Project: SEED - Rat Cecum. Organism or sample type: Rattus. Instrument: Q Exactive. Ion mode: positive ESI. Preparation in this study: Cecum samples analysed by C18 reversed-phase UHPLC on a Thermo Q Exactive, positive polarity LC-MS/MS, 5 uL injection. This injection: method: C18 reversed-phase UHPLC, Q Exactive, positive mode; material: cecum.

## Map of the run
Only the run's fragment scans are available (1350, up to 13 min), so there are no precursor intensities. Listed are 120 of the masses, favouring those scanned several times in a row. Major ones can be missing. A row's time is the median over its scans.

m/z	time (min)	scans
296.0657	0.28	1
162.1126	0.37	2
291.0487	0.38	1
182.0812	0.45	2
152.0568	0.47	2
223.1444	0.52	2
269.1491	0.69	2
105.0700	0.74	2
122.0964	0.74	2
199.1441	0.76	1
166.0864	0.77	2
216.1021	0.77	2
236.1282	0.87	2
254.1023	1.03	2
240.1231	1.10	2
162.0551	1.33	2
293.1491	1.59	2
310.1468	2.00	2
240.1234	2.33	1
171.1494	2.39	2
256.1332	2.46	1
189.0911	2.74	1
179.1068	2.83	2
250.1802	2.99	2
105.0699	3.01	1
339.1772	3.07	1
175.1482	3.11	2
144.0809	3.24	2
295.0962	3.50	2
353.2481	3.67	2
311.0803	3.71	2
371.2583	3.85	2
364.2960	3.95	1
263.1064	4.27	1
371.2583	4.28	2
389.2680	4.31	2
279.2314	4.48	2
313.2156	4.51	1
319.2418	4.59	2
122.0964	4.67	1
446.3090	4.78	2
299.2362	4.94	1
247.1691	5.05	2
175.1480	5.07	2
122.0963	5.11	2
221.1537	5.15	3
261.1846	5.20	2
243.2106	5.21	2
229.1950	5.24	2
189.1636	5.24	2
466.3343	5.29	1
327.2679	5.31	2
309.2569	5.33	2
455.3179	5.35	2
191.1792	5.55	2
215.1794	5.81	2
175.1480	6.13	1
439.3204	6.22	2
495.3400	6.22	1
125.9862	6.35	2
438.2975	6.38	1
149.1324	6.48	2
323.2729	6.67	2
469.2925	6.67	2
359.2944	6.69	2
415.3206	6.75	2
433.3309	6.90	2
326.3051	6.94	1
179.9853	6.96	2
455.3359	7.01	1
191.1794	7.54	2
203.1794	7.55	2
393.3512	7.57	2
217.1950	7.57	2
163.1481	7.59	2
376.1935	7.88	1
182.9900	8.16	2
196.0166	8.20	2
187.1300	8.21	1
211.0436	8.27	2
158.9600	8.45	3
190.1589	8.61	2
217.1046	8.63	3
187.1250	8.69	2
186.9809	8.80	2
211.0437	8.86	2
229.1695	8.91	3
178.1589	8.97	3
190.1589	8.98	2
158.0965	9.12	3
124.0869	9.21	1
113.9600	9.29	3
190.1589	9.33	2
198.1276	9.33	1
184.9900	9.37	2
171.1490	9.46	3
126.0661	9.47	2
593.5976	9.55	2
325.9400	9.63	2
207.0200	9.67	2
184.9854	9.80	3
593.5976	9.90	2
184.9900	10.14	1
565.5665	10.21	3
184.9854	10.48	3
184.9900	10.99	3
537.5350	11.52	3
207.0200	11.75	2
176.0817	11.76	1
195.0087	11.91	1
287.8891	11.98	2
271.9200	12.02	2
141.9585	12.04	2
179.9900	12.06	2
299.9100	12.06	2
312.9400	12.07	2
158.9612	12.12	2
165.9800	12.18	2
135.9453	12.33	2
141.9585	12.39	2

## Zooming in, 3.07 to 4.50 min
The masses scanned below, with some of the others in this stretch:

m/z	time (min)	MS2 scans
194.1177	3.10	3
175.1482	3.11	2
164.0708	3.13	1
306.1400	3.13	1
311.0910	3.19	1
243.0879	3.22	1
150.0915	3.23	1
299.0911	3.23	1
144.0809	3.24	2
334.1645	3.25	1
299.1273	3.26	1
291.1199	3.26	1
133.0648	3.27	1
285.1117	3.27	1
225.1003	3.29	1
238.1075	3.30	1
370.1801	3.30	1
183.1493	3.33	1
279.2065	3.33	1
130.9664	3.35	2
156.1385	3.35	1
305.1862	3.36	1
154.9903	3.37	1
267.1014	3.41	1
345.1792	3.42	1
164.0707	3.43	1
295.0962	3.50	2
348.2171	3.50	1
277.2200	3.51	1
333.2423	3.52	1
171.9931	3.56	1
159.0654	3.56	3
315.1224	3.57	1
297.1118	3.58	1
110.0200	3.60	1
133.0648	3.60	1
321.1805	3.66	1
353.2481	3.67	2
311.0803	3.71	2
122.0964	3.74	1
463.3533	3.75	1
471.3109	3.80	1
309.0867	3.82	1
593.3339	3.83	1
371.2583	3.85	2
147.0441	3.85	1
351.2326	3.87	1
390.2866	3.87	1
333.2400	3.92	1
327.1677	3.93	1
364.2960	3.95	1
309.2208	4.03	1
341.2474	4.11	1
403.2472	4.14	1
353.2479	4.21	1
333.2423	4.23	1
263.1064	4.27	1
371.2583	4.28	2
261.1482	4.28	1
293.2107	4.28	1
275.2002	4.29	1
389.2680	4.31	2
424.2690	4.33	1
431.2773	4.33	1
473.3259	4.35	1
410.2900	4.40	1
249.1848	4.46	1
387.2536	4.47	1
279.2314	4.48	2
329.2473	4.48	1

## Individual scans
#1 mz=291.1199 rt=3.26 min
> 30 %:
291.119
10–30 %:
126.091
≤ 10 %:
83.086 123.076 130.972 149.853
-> Best ion formula, uncertain: C14H20NaO5+. This scan alone may not settle the call.

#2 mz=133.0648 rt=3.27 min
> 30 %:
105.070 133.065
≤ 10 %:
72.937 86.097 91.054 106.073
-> Mass differences fit CO to 105.070, C2H2O to 91.054. Low-mass fragments fit 105.070 C8H9+, 91.054 C7H7+, 86.097 C5H12N+. Possible markers: 86.097 (leucine or isoleucine immonium). No confident formula. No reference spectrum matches.

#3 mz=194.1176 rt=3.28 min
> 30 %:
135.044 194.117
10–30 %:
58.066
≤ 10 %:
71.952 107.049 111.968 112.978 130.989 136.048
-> Likely formula C11H16NO2 ([M]+, ion C11H16NO2+).
Fragment ions:
194.117 precursor
135.044 C8H7O2+ loss of C3H9N
107.049 C7H7O+ loss of C4H9NO
58.066 C3H8N+
Chance of each structure for C11H16NO2 [M]+:
(4-carboxyphenyl)methyl-trimethylazanium, C[N+](C)(C)Cc1ccc(C(=O)O)cc1, p=48%
(3-carboxyphenyl)methyl-trimethylazanium, C[N+](C)(C)Cc1cccc(C(=O)O)c1, p=3%
other, p=49%

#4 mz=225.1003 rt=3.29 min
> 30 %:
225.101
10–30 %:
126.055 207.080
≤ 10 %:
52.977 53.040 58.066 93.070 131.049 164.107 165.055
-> Best ion formula, uncertain: C12H14N2NaO+. Another ion of the same compound would help confirm this.

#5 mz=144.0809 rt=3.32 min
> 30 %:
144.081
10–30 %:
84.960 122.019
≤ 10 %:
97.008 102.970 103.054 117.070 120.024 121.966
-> Ion formula C10H10N+; adduct and structure open. Possibly formed in the source.

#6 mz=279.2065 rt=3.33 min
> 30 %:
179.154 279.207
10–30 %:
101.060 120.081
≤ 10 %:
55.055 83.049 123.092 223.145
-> Best ion formula, uncertain: C16H27N2O2+.
Fragment ions:
279.207 precursor
179.154 C11H19N2+
123.092 C7H11N2+
120.081 C8H10N+
101.060 C5H9O2+
83.049 C5H7O+
55.055 C4H7+

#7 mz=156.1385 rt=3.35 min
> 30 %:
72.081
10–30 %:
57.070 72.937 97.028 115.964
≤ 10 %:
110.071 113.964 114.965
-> Likely formula C9H17NO ([M+H]+, ion C9H18NO+).
Fragment ions:
72.081 C4H10N+ loss of C5H8O
57.070 C4H9+ loss of C5H9NO

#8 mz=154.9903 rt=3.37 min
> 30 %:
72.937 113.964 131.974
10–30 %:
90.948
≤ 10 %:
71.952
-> Reads as inorganic or metal-containing ion.

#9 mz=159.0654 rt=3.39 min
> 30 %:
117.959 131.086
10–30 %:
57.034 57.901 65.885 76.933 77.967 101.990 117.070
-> Best ion formula, uncertain: C7H11O4+. This scan alone may not settle the call.

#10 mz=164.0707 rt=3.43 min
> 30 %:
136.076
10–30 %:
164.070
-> Ion formula C9H10NO2+; adduct and structure open. This scan alone may not settle the call.
Fragment ions:
164.070 precursor
136.076 C8H10NO+ loss of CO
Chance of each structure for C9H11NO3 [M+H-H2O]+:
Tyrosine, NC(Cc1ccc(O)cc1)C(=O)O, p=27%
other, p=73%

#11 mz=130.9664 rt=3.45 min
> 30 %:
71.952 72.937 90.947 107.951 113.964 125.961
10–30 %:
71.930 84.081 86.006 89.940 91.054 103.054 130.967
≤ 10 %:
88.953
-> Reads as inorganic or metal-containing ion.

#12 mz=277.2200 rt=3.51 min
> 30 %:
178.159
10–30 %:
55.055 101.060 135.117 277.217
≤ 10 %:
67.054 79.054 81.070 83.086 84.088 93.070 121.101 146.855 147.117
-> Low-mass fragments fit 67.054 C5H7+, 55.055 C4H7+. No confident formula. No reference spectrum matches.

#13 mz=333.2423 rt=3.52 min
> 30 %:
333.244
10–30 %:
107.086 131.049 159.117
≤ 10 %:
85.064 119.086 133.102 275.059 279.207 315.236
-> [M+H]+ of C21H32O3; best candidate, uncertain: Alfaxalone, CC(=O)C1CCC2C3CCC4CC(O)CCC4(C)C3C(=O)CC12C. Likely class: Steroids and steroid derivatives.
Fragment ions:
333.244 precursor
159.117 C12H15+
133.102 C10H13+
131.049 C9H7O+
119.086 C9H11+
107.086 C8H11+
85.064 C5H9O+
Chance of each structure for C21H32O3 [M+H]+:
Alfaxalone, CC(=O)C1CCC2C3CCC4CC(O)CCC4(C)C3C(=O)CC12C, p=65%
CC(=O)C1=CCC2C3CCC4CC(O)C(O)CC4(C)C3CCC12C, p=8%
21-Hydroxypregnenolone, CC12CCC(O)CC1=CCC1C2CCC2(C)C(C(=O)CO)CCC12, p=4%
CCC12CC(=O)C3C4CCC(O)CC4CCC3C1CCC2C(C)=O, p=4%
oxymetholone, CC12CC(=CO)C(=O)CC1CCC1C2CCC2(C)C1CCC2(C)O, p=3%
other, p=16%

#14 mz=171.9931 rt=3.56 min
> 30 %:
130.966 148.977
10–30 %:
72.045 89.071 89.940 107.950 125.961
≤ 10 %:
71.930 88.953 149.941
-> Reads as inorganic or metal-containing ion.

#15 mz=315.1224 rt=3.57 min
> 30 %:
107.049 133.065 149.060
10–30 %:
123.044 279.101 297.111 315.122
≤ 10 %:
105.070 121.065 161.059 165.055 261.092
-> Likely formula C18H18O5 ([M+H]+, ion C18H19O5+). Likely class: Furanoid lignans.
Fragment ions:
315.122 precursor
297.111 C18H17O4+ loss of H2O
279.101 C18H15O3+ loss of 2 H2O
261.092 C18H13O2+ loss of 3 H2O
165.055 C9H9O3+
161.059 C10H9O2+
149.060 C9H9O2+
133.065 C9H9O+
123.044 C7H7O2+
121.065 C8H9O+
107.049 C7H7O+
105.070 C8H9+
Chance of each structure for C18H18O5 [M+H]+:
5-Hydroxyenterolactone, O=C1OCC(Cc2cccc(O)c2)C1Cc1cc(O)cc(O)c1, p=26%
4'-Hydroxyenterolactone, O=C1OCC(Cc2ccc(O)c(O)c2)C1Cc1cccc(O)c1, p=10%
4-Hydroxyenterolactone, O=C1OCC(Cc2cccc(O)c2)C1Cc1ccc(O)c(O)c1, p=8%
6'-Hydroxyenterolactone, O=C1OCC(Cc2cc(O)ccc2O)C1Cc1cccc(O)c1, p=4%
6-Hydroxyenterolactone, O=C1OCC(Cc2cccc(O)c2)C1Cc1cc(O)ccc1O, p=4%
other, p=48%

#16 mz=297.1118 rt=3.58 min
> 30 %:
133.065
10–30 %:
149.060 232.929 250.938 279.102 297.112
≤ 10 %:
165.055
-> Elutes with scan 15, and the two masses fit one molecule, C18H18O5, as [M+H]+ there and [M+H-H2O]+ here. That would make the ion C18H17O4+.
Fragment ions:
297.112 precursor
279.102 C18H15O3+ loss of H2O
165.055 C9H9O3+
149.060 C9H9O2+
133.065 C9H9O+
Chance of each structure for C18H18O5 [M+H-H2O]+:
4-Hydroxyenterolactone, O=C1OCC(Cc2cccc(O)c2)C1Cc1ccc(O)c(O)c1, p=24%
5-Hydroxyenterolactone, O=C1OCC(Cc2cccc(O)c2)C1Cc1cc(O)cc(O)c1, p=20%
6-Hydroxyenterolactone, O=C1OCC(Cc2cccc(O)c2)C1Cc1cc(O)ccc1O, p=9%
2-Hydroxyenterolactone, O=C1OCC(Cc2cccc(O)c2)C1Cc1cccc(O)c1O, p=4%
other, p=43%

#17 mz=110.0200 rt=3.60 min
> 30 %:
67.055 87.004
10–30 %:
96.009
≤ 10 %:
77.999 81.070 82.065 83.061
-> Reads as inorganic or metal-containing ion. This scan alone may not settle the call.

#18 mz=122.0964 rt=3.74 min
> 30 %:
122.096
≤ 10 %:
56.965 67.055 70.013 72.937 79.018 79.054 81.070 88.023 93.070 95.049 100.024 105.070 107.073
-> Ion formula C8H12N+; adduct and structure open.

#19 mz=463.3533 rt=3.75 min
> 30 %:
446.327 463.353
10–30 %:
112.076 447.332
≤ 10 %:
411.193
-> Best ion formula, uncertain: C27H47N2O4+.
Fragment ions:
463.353 precursor
446.327 C27H44NO4+ loss of NH3
112.076 C6H10NO+

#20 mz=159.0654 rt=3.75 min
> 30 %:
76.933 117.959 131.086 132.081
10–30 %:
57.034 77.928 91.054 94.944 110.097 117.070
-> Reads as inorganic or metal-containing ion. This scan alone may not settle the call.

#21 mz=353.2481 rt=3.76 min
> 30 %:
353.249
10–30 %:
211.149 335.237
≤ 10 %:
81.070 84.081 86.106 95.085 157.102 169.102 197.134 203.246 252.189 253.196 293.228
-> Mass differences fit H2O to 335.237, C2H4O2 to 293.228. Low-mass fragments fit 157.102 C12H13+, 95.085 C7H11+, 84.081 C5H10N+, 81.070 C6H9+. Possible markers: 84.081 (lysine or pipecolate immonium). No confident formula. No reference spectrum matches.

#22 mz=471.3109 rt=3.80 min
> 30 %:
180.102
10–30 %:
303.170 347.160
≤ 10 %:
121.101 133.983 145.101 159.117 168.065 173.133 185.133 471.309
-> Low-mass fragments fit 173.133 C13H17+, 159.117 C12H15+, 121.101 C9H13+. No confident formula. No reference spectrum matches.

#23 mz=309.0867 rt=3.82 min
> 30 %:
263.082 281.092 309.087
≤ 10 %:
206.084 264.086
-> [M+H]+ of C17H12N2O4, probably Flazin, O=C(O)c1cc2c([nH]c3ccccc32)c(-c2ccc(CO)o2)n1.
Fragment ions:
309.087 precursor
281.092 C16H13N2O3+ loss of CO
263.082 C16H11N2O2+ loss of CH2O2
Chance of each structure for C17H12N2O4 [M+H]+:
Flazin, O=C(O)c1cc2c([nH]c3ccccc32)c(-c2ccc(CO)o2)n1, p=75%
other, p=25%

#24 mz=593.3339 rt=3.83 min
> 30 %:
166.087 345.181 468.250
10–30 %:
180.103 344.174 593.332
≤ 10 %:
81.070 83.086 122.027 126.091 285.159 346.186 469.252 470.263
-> [M+H]+ of C33H44N4O6; best candidate, uncertain: Urobilinogen, CCC1=C(C)C(Cc2[nH]c(Cc3[nH]c(CC4NC(=O)C(C)=C4CC)c(C)c3CCC(=O)O)c(CCC(=O)O)c2C)NC1=O.
Fragment ions:
593.332 precursor
470.263 C26H36N3O5+
468.250 C26H34N3O5+
345.181 C19H25N2O4+
344.174 C19H24N2O4+•
180.103 C10H14NO2+
166.087 C9H12NO2+
126.091 C7H12NO+
83.086 C6H11+
81.070 C6H9+
Chance of each structure for C33H44N4O6 [M+H]+:
Urobilinogen, CCC1=C(C)C(Cc2[nH]c(Cc3[nH]c(CC4NC(=O)C(C)=C4CC)c(C)c3CCC(=O)O)c(CCC(=O)O)c2C)NC1=O, p=54%
other, p=46%

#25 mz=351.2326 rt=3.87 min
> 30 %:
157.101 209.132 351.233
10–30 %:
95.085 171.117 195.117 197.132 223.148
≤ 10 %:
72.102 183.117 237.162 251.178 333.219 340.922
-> Best ion formula, uncertain: C24H31O2+.
Fragment ions:
351.233 precursor
223.148 C17H19+
209.132 C16H17+
197.132 C15H17+
195.117 C15H15+
183.117 C14H15+
171.117 C13H15+
157.101 C12H13+
95.085 C7H11+

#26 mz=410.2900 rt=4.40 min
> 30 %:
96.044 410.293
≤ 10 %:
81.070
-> Tentative formulas, best first: C23H40NO5+ 0.84. Under C23H40NO5+: assigned ions: 96.044 C5H6NO+, 81.070 C6H9+. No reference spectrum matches. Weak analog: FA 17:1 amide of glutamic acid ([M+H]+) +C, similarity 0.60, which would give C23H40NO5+.

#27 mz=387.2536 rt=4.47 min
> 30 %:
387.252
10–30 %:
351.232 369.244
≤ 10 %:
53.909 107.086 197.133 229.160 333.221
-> Tentatively Bufalin, CC12CCC(O)CC1CCC1C2CCC2(C)C(c3ccc(=O)oc3)CCC12O or a related isomer (C24H34O4, [M+H]+). Likely class: Steroids and steroid derivatives.
Fragment ions:
387.252 precursor
351.232 C24H31O2+ loss of 2 H2O
333.221 C24H29O+ loss of 3 H2O
229.160 C16H21O+
197.133 C15H17+
107.086 C8H11+
Chance of each structure:
Bufalin, CC12CCC(O)CC1CCC1C2CCC2(C)C(c3ccc(=O)oc3)CCC12O as [M+H]+, p=47%
CC1(O)CCC2C(CCCC1c1ccc(=O)oc1)CCC1=CC(O)CCC12C as [M+H]+, p=8%
3alpha,12alpha-Dihydroxy-6-oxo-5beta-chol-7-en-24-oic Acid, CC(CCC(=O)O)C1CCC2C3=CC(=O)C4CC(O)CCC4(C)C3CC(O)C21C as [M+H-H2O]+, p=5%
12alpha-hydroxy-3-oxochola-4,6-dien-24-oate, CC(CCC(=O)O)C1CCC2C3C=CC4=CC(=O)CCC4(C)C3CC(O)C12C as [M+H]+, p=5%
other, p=35%

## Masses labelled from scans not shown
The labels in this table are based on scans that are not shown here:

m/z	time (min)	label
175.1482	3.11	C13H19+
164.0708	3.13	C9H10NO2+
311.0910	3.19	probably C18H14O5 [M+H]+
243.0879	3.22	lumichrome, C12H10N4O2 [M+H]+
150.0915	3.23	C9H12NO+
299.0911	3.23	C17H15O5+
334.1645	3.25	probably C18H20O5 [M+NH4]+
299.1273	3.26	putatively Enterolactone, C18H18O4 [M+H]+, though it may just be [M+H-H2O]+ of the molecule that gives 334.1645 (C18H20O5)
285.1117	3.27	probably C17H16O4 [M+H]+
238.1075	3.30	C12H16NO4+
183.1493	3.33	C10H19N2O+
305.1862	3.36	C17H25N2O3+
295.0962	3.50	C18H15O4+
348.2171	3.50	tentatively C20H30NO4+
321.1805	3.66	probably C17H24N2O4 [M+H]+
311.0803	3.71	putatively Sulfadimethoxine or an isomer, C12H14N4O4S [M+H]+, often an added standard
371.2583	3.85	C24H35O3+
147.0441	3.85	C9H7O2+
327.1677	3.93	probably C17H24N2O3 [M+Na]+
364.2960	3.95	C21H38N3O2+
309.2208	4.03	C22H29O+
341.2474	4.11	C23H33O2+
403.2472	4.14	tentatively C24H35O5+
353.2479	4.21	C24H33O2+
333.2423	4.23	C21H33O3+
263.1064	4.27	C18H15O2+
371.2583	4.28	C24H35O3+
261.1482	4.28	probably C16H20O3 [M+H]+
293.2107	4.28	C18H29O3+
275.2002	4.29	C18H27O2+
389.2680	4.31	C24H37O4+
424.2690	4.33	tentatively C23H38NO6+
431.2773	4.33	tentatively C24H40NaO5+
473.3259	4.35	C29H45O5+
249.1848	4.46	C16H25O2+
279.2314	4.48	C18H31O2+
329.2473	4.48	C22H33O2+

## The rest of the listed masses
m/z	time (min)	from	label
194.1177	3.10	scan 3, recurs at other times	probably C11H16NO2 [M]+ (perhaps background, or a peak's tail)
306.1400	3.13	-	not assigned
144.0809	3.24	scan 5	probably C10H10N+
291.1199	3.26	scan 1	tentatively C14H20NaO5+
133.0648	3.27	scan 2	not assigned
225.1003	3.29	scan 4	tentatively C12H14N2NaO+
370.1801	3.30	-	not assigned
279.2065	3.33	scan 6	tentatively C16H27N2O2+
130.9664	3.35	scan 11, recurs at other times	probably an inorganic or metal-containing ion (perhaps background, or a peak's tail)
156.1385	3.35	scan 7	probably C9H17NO [M+H]+
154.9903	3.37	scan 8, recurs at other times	probably an inorganic or metal-containing ion (perhaps background, or a peak's tail)
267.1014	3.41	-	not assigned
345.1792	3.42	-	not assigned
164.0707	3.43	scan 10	probably C9H10NO2+
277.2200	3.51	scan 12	not assigned
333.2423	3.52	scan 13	tentatively Alfaxalone, C21H32O3 [M+H]+
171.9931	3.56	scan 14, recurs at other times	probably an inorganic or metal-containing ion (perhaps background, or a peak's tail)
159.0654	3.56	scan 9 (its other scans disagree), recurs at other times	tentatively C7H11O4+ (perhaps background, or a peak's tail)
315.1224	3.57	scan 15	probably C18H18O5 [M+H]+
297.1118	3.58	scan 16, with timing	probably [M+H-H2O]+ of the molecule that gives 315.1224 (C18H18O5)
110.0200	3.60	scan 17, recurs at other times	probably an inorganic or metal-containing ion (perhaps background, or a peak's tail)
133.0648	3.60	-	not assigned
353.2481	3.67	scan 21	not assigned
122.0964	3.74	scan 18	probably C8H12N+
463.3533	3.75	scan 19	tentatively C27H47N2O4+
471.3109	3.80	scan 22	not assigned
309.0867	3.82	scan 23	likely Flazin, C17H12N2O4 [M+H]+
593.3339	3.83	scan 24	tentatively Urobilinogen, C33H44N4O6 [M+H]+
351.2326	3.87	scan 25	tentatively C24H31O2+
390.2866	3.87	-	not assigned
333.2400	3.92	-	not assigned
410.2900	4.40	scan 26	not assigned
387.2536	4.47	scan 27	tentatively Bufalin or an isomer, C24H34O4 [M+H]+

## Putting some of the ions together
- At 3.57 min, 2 masses probably come from one molecule, C18H18O5: 315.1224 [M+H]+ and 297.1118 [M+H-H2O]+.